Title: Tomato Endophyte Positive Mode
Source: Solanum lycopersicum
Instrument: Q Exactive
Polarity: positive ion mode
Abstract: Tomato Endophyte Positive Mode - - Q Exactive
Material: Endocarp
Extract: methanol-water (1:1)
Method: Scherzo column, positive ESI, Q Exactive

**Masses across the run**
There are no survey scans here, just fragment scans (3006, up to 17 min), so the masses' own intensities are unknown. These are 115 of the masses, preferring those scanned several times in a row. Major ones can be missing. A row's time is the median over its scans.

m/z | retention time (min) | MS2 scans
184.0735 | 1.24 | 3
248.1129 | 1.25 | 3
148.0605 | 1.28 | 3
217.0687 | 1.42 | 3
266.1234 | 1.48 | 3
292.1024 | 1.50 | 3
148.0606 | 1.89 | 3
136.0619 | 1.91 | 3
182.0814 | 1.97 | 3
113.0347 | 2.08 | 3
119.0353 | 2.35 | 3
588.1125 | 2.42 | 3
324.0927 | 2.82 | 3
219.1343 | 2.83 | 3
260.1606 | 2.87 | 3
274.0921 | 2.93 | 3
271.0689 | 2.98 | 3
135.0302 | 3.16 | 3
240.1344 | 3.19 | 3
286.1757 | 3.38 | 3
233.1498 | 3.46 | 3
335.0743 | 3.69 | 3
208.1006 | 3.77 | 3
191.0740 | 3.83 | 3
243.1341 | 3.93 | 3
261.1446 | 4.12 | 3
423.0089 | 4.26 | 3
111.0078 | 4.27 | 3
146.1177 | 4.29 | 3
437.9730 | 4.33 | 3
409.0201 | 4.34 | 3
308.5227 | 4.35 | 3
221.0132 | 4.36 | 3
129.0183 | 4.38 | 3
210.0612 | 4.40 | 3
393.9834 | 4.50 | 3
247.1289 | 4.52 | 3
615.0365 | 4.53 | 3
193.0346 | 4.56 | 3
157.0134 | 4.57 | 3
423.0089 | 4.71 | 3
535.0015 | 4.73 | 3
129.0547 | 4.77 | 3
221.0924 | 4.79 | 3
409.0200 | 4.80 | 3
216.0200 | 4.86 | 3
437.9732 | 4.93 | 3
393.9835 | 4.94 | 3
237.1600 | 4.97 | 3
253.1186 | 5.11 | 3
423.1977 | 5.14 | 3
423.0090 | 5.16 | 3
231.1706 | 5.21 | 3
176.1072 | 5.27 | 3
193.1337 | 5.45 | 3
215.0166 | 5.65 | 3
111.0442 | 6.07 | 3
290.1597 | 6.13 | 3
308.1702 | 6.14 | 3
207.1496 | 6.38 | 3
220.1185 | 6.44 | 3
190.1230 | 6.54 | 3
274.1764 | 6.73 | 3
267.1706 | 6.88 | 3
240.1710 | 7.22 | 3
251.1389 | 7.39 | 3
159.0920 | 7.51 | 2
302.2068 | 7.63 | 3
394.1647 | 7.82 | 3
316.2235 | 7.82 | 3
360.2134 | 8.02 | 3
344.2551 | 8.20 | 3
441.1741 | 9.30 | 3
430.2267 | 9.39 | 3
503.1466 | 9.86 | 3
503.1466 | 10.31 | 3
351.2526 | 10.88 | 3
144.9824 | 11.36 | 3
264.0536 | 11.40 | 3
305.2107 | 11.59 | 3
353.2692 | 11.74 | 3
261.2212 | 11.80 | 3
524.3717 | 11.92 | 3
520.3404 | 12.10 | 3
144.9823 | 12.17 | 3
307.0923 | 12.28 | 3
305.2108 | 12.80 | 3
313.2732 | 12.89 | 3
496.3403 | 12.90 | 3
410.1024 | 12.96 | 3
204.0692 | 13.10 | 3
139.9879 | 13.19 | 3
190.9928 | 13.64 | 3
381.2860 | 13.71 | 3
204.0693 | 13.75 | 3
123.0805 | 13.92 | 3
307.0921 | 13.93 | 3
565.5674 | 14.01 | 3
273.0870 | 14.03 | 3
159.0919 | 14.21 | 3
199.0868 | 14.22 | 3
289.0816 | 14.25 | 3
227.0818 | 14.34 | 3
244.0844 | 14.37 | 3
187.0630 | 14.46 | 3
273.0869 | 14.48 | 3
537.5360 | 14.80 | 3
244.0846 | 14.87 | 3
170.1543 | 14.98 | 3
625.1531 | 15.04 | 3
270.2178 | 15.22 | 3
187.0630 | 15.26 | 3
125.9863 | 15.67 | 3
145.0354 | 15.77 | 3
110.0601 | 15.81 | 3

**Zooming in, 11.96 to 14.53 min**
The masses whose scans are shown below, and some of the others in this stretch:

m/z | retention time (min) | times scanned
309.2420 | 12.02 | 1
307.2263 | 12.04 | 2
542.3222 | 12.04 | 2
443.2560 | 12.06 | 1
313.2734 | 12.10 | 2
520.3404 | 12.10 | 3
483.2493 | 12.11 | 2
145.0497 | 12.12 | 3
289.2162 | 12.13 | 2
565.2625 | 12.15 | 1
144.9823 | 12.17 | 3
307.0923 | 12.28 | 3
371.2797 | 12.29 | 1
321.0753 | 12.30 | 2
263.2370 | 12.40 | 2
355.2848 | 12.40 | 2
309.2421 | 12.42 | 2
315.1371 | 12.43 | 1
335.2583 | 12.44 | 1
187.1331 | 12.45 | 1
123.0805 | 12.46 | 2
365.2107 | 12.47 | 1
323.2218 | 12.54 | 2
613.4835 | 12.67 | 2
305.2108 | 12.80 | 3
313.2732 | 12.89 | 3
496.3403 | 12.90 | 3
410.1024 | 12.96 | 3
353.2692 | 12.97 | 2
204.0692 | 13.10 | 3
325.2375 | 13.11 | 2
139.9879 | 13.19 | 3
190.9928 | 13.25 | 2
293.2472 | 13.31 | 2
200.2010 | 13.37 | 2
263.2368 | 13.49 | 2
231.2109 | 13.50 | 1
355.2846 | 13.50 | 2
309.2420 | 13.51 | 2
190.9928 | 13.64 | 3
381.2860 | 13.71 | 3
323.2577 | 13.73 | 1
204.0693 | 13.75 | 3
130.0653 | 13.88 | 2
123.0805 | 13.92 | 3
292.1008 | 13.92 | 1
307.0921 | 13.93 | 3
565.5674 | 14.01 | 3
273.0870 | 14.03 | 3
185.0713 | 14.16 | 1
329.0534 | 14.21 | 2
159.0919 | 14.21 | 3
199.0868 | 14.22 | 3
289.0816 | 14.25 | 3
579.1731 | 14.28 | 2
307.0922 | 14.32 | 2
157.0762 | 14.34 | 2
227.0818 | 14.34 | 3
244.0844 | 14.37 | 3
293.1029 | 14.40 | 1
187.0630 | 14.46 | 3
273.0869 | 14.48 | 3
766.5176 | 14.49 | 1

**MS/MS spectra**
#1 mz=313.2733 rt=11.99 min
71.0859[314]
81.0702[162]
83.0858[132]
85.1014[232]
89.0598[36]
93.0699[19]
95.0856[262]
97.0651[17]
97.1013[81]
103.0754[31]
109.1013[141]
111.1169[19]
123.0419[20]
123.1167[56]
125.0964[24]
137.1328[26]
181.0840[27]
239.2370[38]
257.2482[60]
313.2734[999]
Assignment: Likely the lipid MG 16:0 (C19H38O4, [M+H-H2O]+). Estimated probability 0.79.
Peak assignments:
- m/z 71.0859 C5H11+
- m/z 81.0702 C6H9+
- m/z 83.0858 C6H11+
- m/z 85.1014 C6H13+
- m/z 93.0699 C7H9+
- m/z 95.0856 C7H11+
- m/z 97.0651 C6H9O+
- m/z 97.1013 C7H13+
- m/z 103.0754 C5H11O2+
- m/z 109.1013 C8H13+
- m/z 111.1169 C8H15+
- m/z 123.1167 C9H15+
- m/z 125.0964 C8H13O+
- m/z 137.1328 C10H17+
- m/z 239.2370 C16H31O+ loss of C3H6O2
- m/z 257.2482 C16H33O2+ loss of C3H4O
- m/z 313.2734 precursor

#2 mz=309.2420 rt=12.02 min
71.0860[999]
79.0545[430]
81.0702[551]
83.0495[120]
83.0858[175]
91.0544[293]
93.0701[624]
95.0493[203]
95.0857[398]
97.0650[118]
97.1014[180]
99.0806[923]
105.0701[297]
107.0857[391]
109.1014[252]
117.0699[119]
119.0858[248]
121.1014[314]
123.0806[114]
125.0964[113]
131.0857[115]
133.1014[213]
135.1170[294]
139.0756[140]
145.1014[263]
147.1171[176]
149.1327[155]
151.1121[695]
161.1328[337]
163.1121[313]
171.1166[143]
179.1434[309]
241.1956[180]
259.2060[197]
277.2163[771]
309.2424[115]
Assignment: Likely the lipid FA 18:3;O methyl ester (C19H32O3, [M+H]+). Estimated probability 0.73.
Peak assignments:
- m/z 71.0860 C5H11+
- m/z 79.0545 C6H7+
- m/z 81.0702 C6H9+
- m/z 83.0495 C5H7O+
- m/z 83.0858 C6H11+
- m/z 91.0544 C7H7+
- m/z 93.0701 C7H9+
- m/z 95.0493 C6H7O+
- m/z 95.0857 C7H11+
- m/z 97.0650 C6H9O+
- m/z 97.1014 C7H13+
- m/z 99.0806 C6H11O+
- m/z 105.0701 C8H9+
- m/z 107.0857 C8H11+
- m/z 109.1014 C8H13+
- m/z 117.0699 C9H9+
- m/z 119.0858 C9H11+
- m/z 121.1014 C9H13+
- m/z 123.0806 C8H11O+
- m/z 125.0964 C8H13O+
- m/z 131.0857 C10H11+
- m/z 133.1014 C10H13+
- m/z 135.1170 C10H15+
- m/z 139.0756 C8H11O2+
- m/z 145.1014 C11H13+
- m/z 147.1171 C11H15+
- m/z 149.1327 C11H17+
- m/z 151.1121 C10H15O+
- m/z 161.1328 C12H17+
- m/z 163.1121 C11H15O+
- m/z 179.1434 C12H19O+
- m/z 241.1956 C18H25+
- m/z 259.2060 C18H27O+
- m/z 277.2163 C18H29O2+ loss of CH4O
- m/z 309.2424 precursor

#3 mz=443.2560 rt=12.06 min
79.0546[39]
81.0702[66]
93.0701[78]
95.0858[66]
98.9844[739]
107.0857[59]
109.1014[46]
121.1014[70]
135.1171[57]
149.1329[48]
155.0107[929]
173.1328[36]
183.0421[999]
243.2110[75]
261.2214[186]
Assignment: Tentative formulas, best first: C23H40O6P+, score 0.70. If right, neutral C23H39O6P, [M+H]+. If C23H40O6P+: assigned ions: 261.2214 C18H29O+, 243.2110 C18H27+, 183.0421 C5H12O5P+, 155.0107 C3H8O5P+, 149.1329 C11H17+, 135.1171 C10H15+, 121.1014 C9H13+, 109.1014 C8H13+, 107.0857 C8H11+, 98.9844 H4O4P+, 95.0858 C7H11+, 93.0701 C7H9+, 81.0702 C6H9+.

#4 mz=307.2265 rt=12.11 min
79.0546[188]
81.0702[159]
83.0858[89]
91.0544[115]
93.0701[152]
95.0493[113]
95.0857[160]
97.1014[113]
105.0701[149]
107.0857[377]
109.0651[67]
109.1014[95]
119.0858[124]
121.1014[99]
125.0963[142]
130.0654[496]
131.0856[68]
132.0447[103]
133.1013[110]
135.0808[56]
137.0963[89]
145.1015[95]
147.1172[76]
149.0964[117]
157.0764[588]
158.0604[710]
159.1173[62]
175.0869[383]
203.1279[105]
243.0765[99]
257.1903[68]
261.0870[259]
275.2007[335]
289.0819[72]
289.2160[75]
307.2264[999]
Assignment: Ion formula C19H31O3+; adduct and structure open. Estimated probability 0.96.
Peak assignments:
- m/z 79.0546 C6H7+
- m/z 81.0702 C6H9+
- m/z 83.0858 C6H11+
- m/z 91.0544 C7H7+
- m/z 93.0701 C7H9+
- m/z 95.0493 C6H7O+
- m/z 95.0857 C7H11+
- m/z 97.1014 C7H13+
- m/z 105.0701 C8H9+
- m/z 107.0857 C8H11+
- m/z 109.0651 C7H9O+
- m/z 109.1014 C8H13+
- m/z 119.0858 C9H11+
- m/z 121.1014 C9H13+
- m/z 125.0963 C8H13O+
- m/z 131.0856 C10H11+
- m/z 133.1013 C10H13+
- m/z 135.0808 C9H11O+
- m/z 137.0963 C9H13O+
- m/z 145.1015 C11H13+
- m/z 147.1172 C11H15+
- m/z 149.0964 C10H13O+
- m/z 159.1173 C12H15+
- m/z 257.1903 C18H25O+
- m/z 275.2007 C18H27O2+ loss of CH4O
- m/z 289.2160 C19H29O2+ loss of H2O
- m/z 307.2264 precursor

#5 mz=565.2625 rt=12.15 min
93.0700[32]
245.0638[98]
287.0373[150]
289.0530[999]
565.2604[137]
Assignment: Tentative formulas, best first: C27H42NaO11+, score 0.59. If right, neutral C27H42O11, [M+Na]+. If C27H42NaO11+: assigned ions: 289.0530 C9H14NaO9+, 287.0373 C9H12NaO9+, 245.0638 C8H14NaO7+.

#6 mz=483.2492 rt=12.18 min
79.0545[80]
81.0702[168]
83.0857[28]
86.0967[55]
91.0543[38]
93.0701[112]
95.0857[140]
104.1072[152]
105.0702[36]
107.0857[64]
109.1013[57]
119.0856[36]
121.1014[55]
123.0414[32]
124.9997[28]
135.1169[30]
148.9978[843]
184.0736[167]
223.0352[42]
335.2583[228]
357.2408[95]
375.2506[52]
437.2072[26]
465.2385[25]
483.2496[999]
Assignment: C23H41NaO7P+; most likely C23H41O7P as [M+Na]+. No structure assigned. Estimated probability 0.84.
Peak assignments:
- m/z 79.0545 C6H7+
- m/z 81.0702 C6H9+
- m/z 91.0543 C7H7+
- m/z 93.0701 C7H9+
- m/z 95.0857 C7H11+
- m/z 105.0702 C8H9+
- m/z 107.0857 C8H11+
- m/z 109.1013 C8H13+
- m/z 119.0856 C9H11+
- m/z 121.1014 C9H13+
- m/z 148.9978 C2H7NaO4P+
- m/z 223.0352 C5H13NaO6P+
- m/z 335.2583 C21H35O3+
- m/z 375.2506 C21H36NaO4+
- m/z 483.2496 precursor
Candidates for C23H41O7P [M+Na]+, with the chance of each:
- CCC=CCC=CCC=CCCCCCCCC(=O)OCC(O)COP(=O)(O)OCC 45%
- something else 55%

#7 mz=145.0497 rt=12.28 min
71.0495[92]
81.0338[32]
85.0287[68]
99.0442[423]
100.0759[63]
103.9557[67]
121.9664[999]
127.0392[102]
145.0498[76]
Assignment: Ion formula C6H9O4+; adduct and structure open. Some main peaks are unassigned, so the spectrum may be mixed.

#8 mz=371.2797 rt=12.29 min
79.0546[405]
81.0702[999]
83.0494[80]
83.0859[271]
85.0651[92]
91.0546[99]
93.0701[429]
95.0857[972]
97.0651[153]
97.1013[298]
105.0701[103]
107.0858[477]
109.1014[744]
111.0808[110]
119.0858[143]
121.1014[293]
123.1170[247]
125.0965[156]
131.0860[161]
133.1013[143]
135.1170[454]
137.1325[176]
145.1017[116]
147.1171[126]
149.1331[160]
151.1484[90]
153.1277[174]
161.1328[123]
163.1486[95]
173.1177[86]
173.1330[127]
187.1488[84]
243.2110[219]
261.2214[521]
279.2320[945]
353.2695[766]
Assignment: Tentatively the lipid MG 18:2;O (C21H38O5, [M+H]+). Estimated probability 0.69.
Peak assignments:
- m/z 79.0546 C6H7+
- m/z 81.0702 C6H9+
- m/z 83.0494 C5H7O+
- m/z 83.0859 C6H11+
- m/z 85.0651 C5H9O+
- m/z 91.0546 C7H7+
- m/z 93.0701 C7H9+
- m/z 95.0857 C7H11+
- m/z 97.0651 C6H9O+
- m/z 97.1013 C7H13+
- m/z 105.0701 C8H9+
- m/z 107.0858 C8H11+
- m/z 109.1014 C8H13+
- m/z 111.0808 C7H11O+
- m/z 119.0858 C9H11+
- m/z 121.1014 C9H13+
- m/z 123.1170 C9H15+
- m/z 125.0965 C8H13O+
- m/z 131.0860 C10H11+
- m/z 133.1013 C10H13+
- m/z 135.1170 C10H15+
- m/z 137.1325 C10H17+
- m/z 145.1017 C11H13+
- m/z 147.1171 C11H15+
- m/z 149.1331 C11H17+
- m/z 151.1484 C11H19+
- m/z 153.1277 C10H17O+
- m/z 161.1328 C12H17+
- m/z 163.1486 C12H19+
- m/z 173.1177 C9H17O3+
- m/z 173.1330 C13H17+
- m/z 187.1488 C14H19+
- m/z 243.2110 C18H27+
- m/z 261.2214 C18H29O+
- m/z 279.2320 C18H31O2+ loss of C3H8O3
- m/z 353.2695 C21H37O4+ loss of H2O

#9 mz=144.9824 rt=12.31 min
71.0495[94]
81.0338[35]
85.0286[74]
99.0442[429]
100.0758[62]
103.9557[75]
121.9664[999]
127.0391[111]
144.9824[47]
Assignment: Reads as inorganic or metal-containing ion. This scan alone may not settle the call. Estimated probability 0.78.

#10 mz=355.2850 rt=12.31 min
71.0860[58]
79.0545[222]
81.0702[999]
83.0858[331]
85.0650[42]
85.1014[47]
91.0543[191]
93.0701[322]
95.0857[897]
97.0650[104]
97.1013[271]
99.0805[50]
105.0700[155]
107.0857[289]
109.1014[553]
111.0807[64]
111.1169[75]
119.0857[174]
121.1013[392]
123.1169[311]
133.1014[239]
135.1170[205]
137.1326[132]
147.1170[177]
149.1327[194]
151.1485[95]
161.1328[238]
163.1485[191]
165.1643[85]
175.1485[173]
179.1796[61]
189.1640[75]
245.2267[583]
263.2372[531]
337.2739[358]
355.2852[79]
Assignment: C21H39O4+; most likely C21H38O4 as [M+H]+. No structure assigned. Estimated probability 0.96.
Peak assignments:
- m/z 71.0860 C5H11+
- m/z 79.0545 C6H7+
- m/z 81.0702 C6H9+
- m/z 83.0858 C6H11+
- m/z 85.0650 C5H9O+
- m/z 85.1014 C6H13+
- m/z 91.0543 C7H7+
- m/z 93.0701 C7H9+
- m/z 95.0857 C7H11+
- m/z 97.0650 C6H9O+
- m/z 97.1013 C7H13+
- m/z 99.0805 C6H11O+
- m/z 105.0700 C8H9+
- m/z 107.0857 C8H11+
- m/z 109.1014 C8H13+
- m/z 111.0807 C7H11O+
- m/z 111.1169 C8H15+
- m/z 119.0857 C9H11+
- m/z 121.1013 C9H13+
- m/z 123.1169 C9H15+
- m/z 133.1014 C10H13+
- m/z 135.1170 C10H15+
- m/z 137.1326 C10H17+
- m/z 147.1170 C11H15+
- m/z 149.1327 C11H17+
- m/z 151.1485 C11H19+
- m/z 161.1328 C12H17+
- m/z 163.1485 C12H19+
- m/z 165.1643 C12H21+
- m/z 175.1485 C13H19+
- m/z 179.1796 C13H23+
- m/z 189.1640 C14H21+
- m/z 245.2267 C18H29+
- m/z 263.2372 C18H31O+ loss of C3H8O3
- m/z 337.2739 C21H37O3+ loss of H2O
- m/z 355.2852 precursor

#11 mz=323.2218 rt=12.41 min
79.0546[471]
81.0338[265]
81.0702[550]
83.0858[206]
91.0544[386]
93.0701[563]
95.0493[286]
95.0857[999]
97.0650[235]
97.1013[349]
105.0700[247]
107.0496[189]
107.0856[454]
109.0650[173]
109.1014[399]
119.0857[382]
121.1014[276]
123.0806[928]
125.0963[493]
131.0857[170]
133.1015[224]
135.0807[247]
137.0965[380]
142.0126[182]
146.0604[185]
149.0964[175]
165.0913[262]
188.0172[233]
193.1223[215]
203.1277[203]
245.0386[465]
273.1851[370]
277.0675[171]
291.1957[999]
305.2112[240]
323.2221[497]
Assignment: C19H31O4+; most likely C19H30O4 as [M+H]+. No structure assigned. Estimated probability 0.83.
Peak assignments:
- m/z 79.0546 C6H7+
- m/z 81.0338 C5H5O+
- m/z 81.0702 C6H9+
- m/z 83.0858 C6H11+
- m/z 91.0544 C7H7+
- m/z 93.0701 C7H9+
- m/z 95.0493 C6H7O+
- m/z 95.0857 C7H11+
- m/z 97.0650 C6H9O+
- m/z 97.1013 C7H13+
- m/z 105.0700 C8H9+
- m/z 107.0496 C7H7O+
- m/z 107.0856 C8H11+
- m/z 109.0650 C7H9O+
- m/z 109.1014 C8H13+
- m/z 119.0857 C9H11+
- m/z 121.1014 C9H13+
- m/z 123.0806 C8H11O+
- m/z 125.0963 C8H13O+
- m/z 131.0857 C10H11+
- m/z 133.1015 C10H13+
- m/z 135.0807 C9H11O+
- m/z 137.0965 C9H13O+
- m/z 149.0964 C10H13O+
- m/z 165.0913 C10H13O2+
- m/z 193.1223 C12H17O2+
- m/z 203.1277 C10H19O4+
- m/z 273.1851 C18H25O2+
- m/z 291.1957 C18H27O3+ loss of CH4O
- m/z 305.2112 C19H29O3+ loss of H2O
- m/z 323.2221 precursor

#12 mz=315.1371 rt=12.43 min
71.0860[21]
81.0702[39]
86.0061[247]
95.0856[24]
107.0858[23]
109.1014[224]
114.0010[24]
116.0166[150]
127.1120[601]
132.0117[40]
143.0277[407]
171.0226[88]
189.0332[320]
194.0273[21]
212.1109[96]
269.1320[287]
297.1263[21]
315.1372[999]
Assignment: Tentative formulas, best first: C14H23N2O4S+, score 0.88. If right, neutral C14H22N2O4S, [M+H]+. If C14H23N2O4S+: assigned product ions: 269.1320 C13H21N2O2S+, 212.1109 C11H18NOS+, 189.0332 C6H9N2O3S+, 143.0277 C5H7N2OS+, 132.0117 C4H6NO2S+, 127.1120 C8H15O+, 116.0166 C4H6NOS+, 109.1014 C8H13+, 86.0061 C3H4NS+, 81.0702 C6H9+. Neutral losses: CH2O2 to 269.1320.

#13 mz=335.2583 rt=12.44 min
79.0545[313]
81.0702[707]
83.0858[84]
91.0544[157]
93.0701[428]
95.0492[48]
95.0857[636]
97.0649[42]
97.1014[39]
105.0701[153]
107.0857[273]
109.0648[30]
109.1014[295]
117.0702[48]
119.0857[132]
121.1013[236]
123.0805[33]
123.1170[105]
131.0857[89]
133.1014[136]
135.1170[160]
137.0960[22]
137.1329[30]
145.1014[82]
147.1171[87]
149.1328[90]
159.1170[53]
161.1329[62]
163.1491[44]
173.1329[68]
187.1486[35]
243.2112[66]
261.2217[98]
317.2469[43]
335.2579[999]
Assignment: Ion formula C21H35O3+; adduct and structure open. Estimated probability 1.00.
Peak assignments:
- m/z 79.0545 C6H7+
- m/z 81.0702 C6H9+
- m/z 83.0858 C6H11+
- m/z 91.0544 C7H7+
- m/z 93.0701 C7H9+
- m/z 95.0492 C6H7O+
- m/z 95.0857 C7H11+
- m/z 97.0649 C6H9O+
- m/z 97.1014 C7H13+
- m/z 105.0701 C8H9+
- m/z 107.0857 C8H11+
- m/z 109.0648 C7H9O+
- m/z 109.1014 C8H13+
- m/z 117.0702 C9H9+
- m/z 119.0857 C9H11+
- m/z 121.1013 C9H13+
- m/z 123.0805 C8H11O+
- m/z 123.1170 C9H15+
- m/z 131.0857 C10H11+
- m/z 133.1014 C10H13+
- m/z 135.1170 C10H15+
- m/z 137.1329 C10H17+
- m/z 145.1014 C11H13+
- m/z 147.1171 C11H15+
- m/z 149.1328 C11H17+
- m/z 159.1170 C12H15+
- m/z 161.1329 C12H17+
- m/z 163.1491 C12H19+
- m/z 173.1329 C13H17+
- m/z 187.1486 C14H19+
- m/z 243.2112 C18H27+ loss of C3H8O3
- m/z 261.2217 C18H29O+ loss of C3H6O2
- m/z 317.2469 C21H33O2+ loss of H2O
- m/z 335.2579 precursor

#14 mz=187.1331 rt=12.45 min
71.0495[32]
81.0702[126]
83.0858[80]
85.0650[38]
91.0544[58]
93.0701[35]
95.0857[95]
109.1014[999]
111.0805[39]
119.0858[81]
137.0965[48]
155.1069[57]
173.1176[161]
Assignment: C10H19O3+; most likely C10H18O3 as [M+H]+. No structure assigned. Estimated probability 0.98. Likely class: Fatty Acyls.
Peak assignments:
- m/z 81.0702 C6H9+
- m/z 83.0858 C6H11+
- m/z 91.0544 C7H7+
- m/z 95.0857 C7H11+ loss of C3H8O3
- m/z 109.1014 C8H13+ loss of C2H6O3
- m/z 119.0858 C9H11+
- m/z 137.0965 C9H13O+
- m/z 155.1069 C9H15O2+ loss of CH4O
- m/z 173.1176 C9H17O3+ loss of CH2
Candidates for C10H18O3 [M+H]+, with the chance of each:
- Methyl 9-oxononanoate, COC(=O)CCCCCCCC=O 29%
- something else 71%

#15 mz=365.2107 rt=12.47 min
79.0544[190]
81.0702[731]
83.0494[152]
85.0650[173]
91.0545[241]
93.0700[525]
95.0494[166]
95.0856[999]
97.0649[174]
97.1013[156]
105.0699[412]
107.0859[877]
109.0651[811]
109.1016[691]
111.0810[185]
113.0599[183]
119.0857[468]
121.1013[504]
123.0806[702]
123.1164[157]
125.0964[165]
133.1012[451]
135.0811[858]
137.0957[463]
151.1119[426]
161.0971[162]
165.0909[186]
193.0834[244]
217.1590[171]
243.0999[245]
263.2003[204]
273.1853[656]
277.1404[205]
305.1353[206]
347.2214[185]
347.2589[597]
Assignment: Tentative formulas, best first: C24H29O3+, score 0.67. If C24H29O3+: assigned product ions: 273.1853 C18H25O2+, 217.1590 C15H21O+, 165.0909 C10H13O2+, 161.0971 C11H13O+, 151.1119 C10H15O+, 137.0957 C9H13O+, 135.0811 C9H11O+, 133.1012 C10H13+, 125.0964 C8H13O+, 123.1164 C9H15+, 123.0806 C8H11O+, 121.1013 C9H13+, 119.0857 C9H11+, 113.0599 C6H9O2+, 111.0810 C7H11O+, 109.1016 C8H13+, 109.0651 C7H9O+, 107.0859 C8H11+, 105.0699 C8H9+, 97.1013 C7H13+, 97.0649 C6H9O+, 95.0856 C7H11+, 95.0494 C6H7O+, 93.0700 C7H9+, 91.0545 C7H7+, 85.0650 C5H9O+, 83.0494 C5H7O+, 81.0702 C6H9+, 79.0544 C6H7+.

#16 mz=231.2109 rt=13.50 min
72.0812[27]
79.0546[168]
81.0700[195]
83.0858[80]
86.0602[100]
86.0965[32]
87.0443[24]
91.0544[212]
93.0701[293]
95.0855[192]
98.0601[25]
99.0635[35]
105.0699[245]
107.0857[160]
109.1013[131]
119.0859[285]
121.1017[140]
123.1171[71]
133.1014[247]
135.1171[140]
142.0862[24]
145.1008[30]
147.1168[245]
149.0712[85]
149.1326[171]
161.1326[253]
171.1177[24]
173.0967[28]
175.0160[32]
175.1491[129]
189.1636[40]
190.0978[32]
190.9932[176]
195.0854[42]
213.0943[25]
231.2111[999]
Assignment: Neutral losses: C3H6 to 189.1636, C4H8 to 175.1491. Low-mass fragments fit 161.1326 C12H17+, 149.1326 C11H17+, 147.1168 C11H15+, 145.1008 C11H13+, 135.1171 C10H15+, 133.1014 C10H13+, 123.1171 C9H15+, 121.1017 C9H13+, 119.0859 C9H11+, 109.1013 C8H13+, 107.0857 C8H11+, 105.0699 C8H9+, 95.0855 C7H11+, 93.0701 C7H9+, 91.0544 C7H7+, 83.0858 C6H11+, 81.0700 C6H9+, 79.0546 C6H7+.

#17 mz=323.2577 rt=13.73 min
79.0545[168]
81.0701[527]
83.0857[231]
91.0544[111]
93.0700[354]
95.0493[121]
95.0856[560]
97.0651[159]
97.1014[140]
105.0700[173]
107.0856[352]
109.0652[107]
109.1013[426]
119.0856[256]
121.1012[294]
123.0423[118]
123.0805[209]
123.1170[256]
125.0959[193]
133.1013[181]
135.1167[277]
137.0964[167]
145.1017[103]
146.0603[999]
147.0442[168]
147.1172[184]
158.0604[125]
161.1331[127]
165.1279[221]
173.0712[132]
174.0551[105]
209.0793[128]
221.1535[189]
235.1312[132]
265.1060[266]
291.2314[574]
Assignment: C20H35O3+; most likely C20H34O3 as [M+H]+. No structure assigned. Estimated probability 0.82.
Peak assignments:
- m/z 79.0545 C6H7+
- m/z 81.0701 C6H9+
- m/z 83.0857 C6H11+
- m/z 91.0544 C7H7+
- m/z 93.0700 C7H9+
- m/z 95.0493 C6H7O+
- m/z 95.0856 C7H11+
- m/z 97.0651 C6H9O+
- m/z 97.1014 C7H13+
- m/z 105.0700 C8H9+
- m/z 107.0856 C8H11+
- m/z 109.0652 C7H9O+
- m/z 109.1013 C8H13+
- m/z 119.0856 C9H11+
- m/z 121.1012 C9H13+
- m/z 123.0805 C8H11O+
- m/z 123.1170 C9H15+
- m/z 125.0959 C8H13O+
- m/z 133.1013 C10H13+
- m/z 135.1167 C10H15+
- m/z 137.0964 C9H13O+
- m/z 145.1017 C11H13+
- m/z 147.1172 C11H15+
- m/z 161.1331 C12H17+
- m/z 165.1279 C11H17O+
- m/z 221.1535 C14H21O2+
- m/z 291.2314 C19H31O2+ loss of CH4O

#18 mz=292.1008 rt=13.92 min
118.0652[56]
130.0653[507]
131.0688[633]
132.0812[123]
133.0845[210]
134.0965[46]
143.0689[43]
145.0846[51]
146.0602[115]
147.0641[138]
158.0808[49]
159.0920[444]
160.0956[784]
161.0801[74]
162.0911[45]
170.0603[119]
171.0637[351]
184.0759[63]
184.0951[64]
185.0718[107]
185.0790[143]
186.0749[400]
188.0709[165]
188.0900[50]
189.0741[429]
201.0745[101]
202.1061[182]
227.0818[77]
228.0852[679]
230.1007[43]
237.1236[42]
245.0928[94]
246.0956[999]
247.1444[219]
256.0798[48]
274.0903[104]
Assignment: Tentative composition C14H15N2O5+. What was isolated is the M+1 isotope of that ion.

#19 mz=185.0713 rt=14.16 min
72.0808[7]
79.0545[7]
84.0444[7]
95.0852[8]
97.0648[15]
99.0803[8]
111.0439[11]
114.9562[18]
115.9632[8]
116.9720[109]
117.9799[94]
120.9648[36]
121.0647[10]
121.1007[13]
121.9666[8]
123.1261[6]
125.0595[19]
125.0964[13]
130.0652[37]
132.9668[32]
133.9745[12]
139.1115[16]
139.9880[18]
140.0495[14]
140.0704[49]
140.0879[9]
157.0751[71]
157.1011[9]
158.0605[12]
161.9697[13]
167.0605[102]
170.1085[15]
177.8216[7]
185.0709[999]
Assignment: C11H9N2O+; most likely C11H8N2O as [M+H]+. No structure assigned.

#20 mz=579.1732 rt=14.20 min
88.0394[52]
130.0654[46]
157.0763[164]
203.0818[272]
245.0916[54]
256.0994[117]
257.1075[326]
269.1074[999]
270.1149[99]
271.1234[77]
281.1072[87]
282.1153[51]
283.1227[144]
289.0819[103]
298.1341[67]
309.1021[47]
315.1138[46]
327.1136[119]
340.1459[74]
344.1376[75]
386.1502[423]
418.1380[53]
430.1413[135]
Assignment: Low-mass fragments fit 157.0763 C10H9N2+, 88.0394 C3H6NO2+.

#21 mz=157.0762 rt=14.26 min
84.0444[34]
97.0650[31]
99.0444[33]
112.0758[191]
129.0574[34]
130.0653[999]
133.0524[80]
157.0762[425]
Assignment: Tentative composition C10H9N2+. Estimated probability 0.79.
Peak assignments:
- m/z 130.0653 C9H8N+ loss of HCN
- m/z 157.0762 precursor

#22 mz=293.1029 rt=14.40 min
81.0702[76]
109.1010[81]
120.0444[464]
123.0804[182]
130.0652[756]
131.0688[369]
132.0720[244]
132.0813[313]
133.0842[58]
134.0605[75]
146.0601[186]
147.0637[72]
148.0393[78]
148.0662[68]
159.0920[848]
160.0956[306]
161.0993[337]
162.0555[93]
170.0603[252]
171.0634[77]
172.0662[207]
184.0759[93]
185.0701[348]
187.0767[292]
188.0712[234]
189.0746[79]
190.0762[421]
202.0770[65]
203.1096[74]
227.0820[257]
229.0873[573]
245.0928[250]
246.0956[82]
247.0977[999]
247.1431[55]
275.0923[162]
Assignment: Neutral losses: H2O to 275.0923, CH2O2 to 247.0977, CH2O2 + H2O to 229.0873. Low-mass fragments fit 159.0920 C10H11N2+, 132.0813 C9H10N+, 130.0652 C9H8N+, 123.0804 C8H11O+, 109.1010 C8H13+, 81.0702 C6H9+.

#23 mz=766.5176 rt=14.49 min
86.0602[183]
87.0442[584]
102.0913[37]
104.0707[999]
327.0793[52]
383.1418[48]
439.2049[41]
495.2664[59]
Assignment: Low-mass fragments fit 104.0707 C4H10NO2+, 87.0442 C4H7O2+, 86.0602 C4H8NO+.

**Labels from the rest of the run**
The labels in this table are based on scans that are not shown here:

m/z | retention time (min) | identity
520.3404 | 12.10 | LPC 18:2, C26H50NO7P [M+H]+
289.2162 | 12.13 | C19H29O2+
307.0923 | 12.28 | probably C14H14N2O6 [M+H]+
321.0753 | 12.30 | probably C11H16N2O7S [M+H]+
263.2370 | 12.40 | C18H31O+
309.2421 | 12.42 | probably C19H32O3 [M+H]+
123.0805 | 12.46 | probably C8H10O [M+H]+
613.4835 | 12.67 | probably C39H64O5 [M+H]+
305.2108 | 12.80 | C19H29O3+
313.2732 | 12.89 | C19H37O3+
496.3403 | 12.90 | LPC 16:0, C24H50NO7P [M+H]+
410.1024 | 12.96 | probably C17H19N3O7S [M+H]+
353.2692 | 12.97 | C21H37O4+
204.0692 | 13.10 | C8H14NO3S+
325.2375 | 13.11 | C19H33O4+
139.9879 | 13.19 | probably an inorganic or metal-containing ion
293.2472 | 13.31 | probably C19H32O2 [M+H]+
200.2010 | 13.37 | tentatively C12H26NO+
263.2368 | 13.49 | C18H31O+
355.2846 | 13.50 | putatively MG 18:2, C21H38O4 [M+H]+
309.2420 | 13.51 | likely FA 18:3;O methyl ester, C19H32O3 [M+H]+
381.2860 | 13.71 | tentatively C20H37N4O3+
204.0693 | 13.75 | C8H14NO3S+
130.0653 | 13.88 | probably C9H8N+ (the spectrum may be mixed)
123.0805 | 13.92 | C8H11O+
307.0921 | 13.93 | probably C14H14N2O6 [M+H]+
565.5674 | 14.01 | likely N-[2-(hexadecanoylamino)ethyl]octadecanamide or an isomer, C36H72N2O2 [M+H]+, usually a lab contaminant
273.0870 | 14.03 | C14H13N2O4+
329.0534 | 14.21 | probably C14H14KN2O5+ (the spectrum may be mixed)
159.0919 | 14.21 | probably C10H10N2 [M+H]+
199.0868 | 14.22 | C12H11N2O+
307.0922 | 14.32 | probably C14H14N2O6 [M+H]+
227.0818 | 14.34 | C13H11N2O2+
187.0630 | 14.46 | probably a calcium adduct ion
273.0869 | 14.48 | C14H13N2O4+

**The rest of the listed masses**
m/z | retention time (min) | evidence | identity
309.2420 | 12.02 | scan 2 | likely FA 18:3;O methyl ester, C19H32O3 [M+H]+
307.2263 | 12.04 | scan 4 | C19H31O3+
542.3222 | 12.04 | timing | probably [M+Na]+ of the molecule that gives 520.3404 (LPC 18:2)
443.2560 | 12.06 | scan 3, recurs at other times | not assigned (perhaps background, or a peak's tail)
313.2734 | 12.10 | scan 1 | likely MG 16:0, C19H38O4 [M+H-H2O]+
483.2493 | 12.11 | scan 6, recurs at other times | probably C23H41O7P [M+Na]+ (perhaps background, or a peak's tail)
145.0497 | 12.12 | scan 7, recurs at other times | probably C6H9O4+ (the spectrum may be mixed) (perhaps background, or a peak's tail)
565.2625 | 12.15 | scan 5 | not assigned
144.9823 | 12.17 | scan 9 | probably an inorganic or metal-containing ion
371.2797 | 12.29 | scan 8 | tentatively MG 18:2;O, C21H38O5 [M+H]+
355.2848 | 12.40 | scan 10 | probably C21H38O4 [M+H]+
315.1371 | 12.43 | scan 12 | not assigned
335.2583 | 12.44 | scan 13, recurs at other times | C21H35O3+ (perhaps background, or a peak's tail)
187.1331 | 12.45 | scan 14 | probably C10H18O3 [M+H]+
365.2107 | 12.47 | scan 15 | not assigned
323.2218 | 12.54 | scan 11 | probably C19H30O4 [M+H]+
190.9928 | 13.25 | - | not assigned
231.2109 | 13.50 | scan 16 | not assigned
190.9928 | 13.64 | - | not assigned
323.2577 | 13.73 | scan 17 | probably C20H34O3 [M+H]+
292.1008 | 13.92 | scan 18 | perhaps an isotope peak of C14H15N2O5+
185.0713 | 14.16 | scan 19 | probably C11H8N2O [M+H]+
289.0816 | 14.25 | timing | probably [M+H-H2O]+ of the molecule that gives 307.0922 (C14H14N2O6)
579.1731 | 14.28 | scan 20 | not assigned
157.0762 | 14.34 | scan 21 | tentatively C10H9N2+
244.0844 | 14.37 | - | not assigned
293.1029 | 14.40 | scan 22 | not assigned
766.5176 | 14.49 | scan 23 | not assigned

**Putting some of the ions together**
- At 12.10 min, 2 masses probably come from one molecule, LPC 18:2 (C26H50NO7P): 520.3404 [M+H]+ and 542.3222 [M+Na]+.
- At 14.32 min, 2 masses probably come from one molecule, C14H14N2O6: 307.0922 [M+H]+ and 289.0816 [M+H-H2O]+.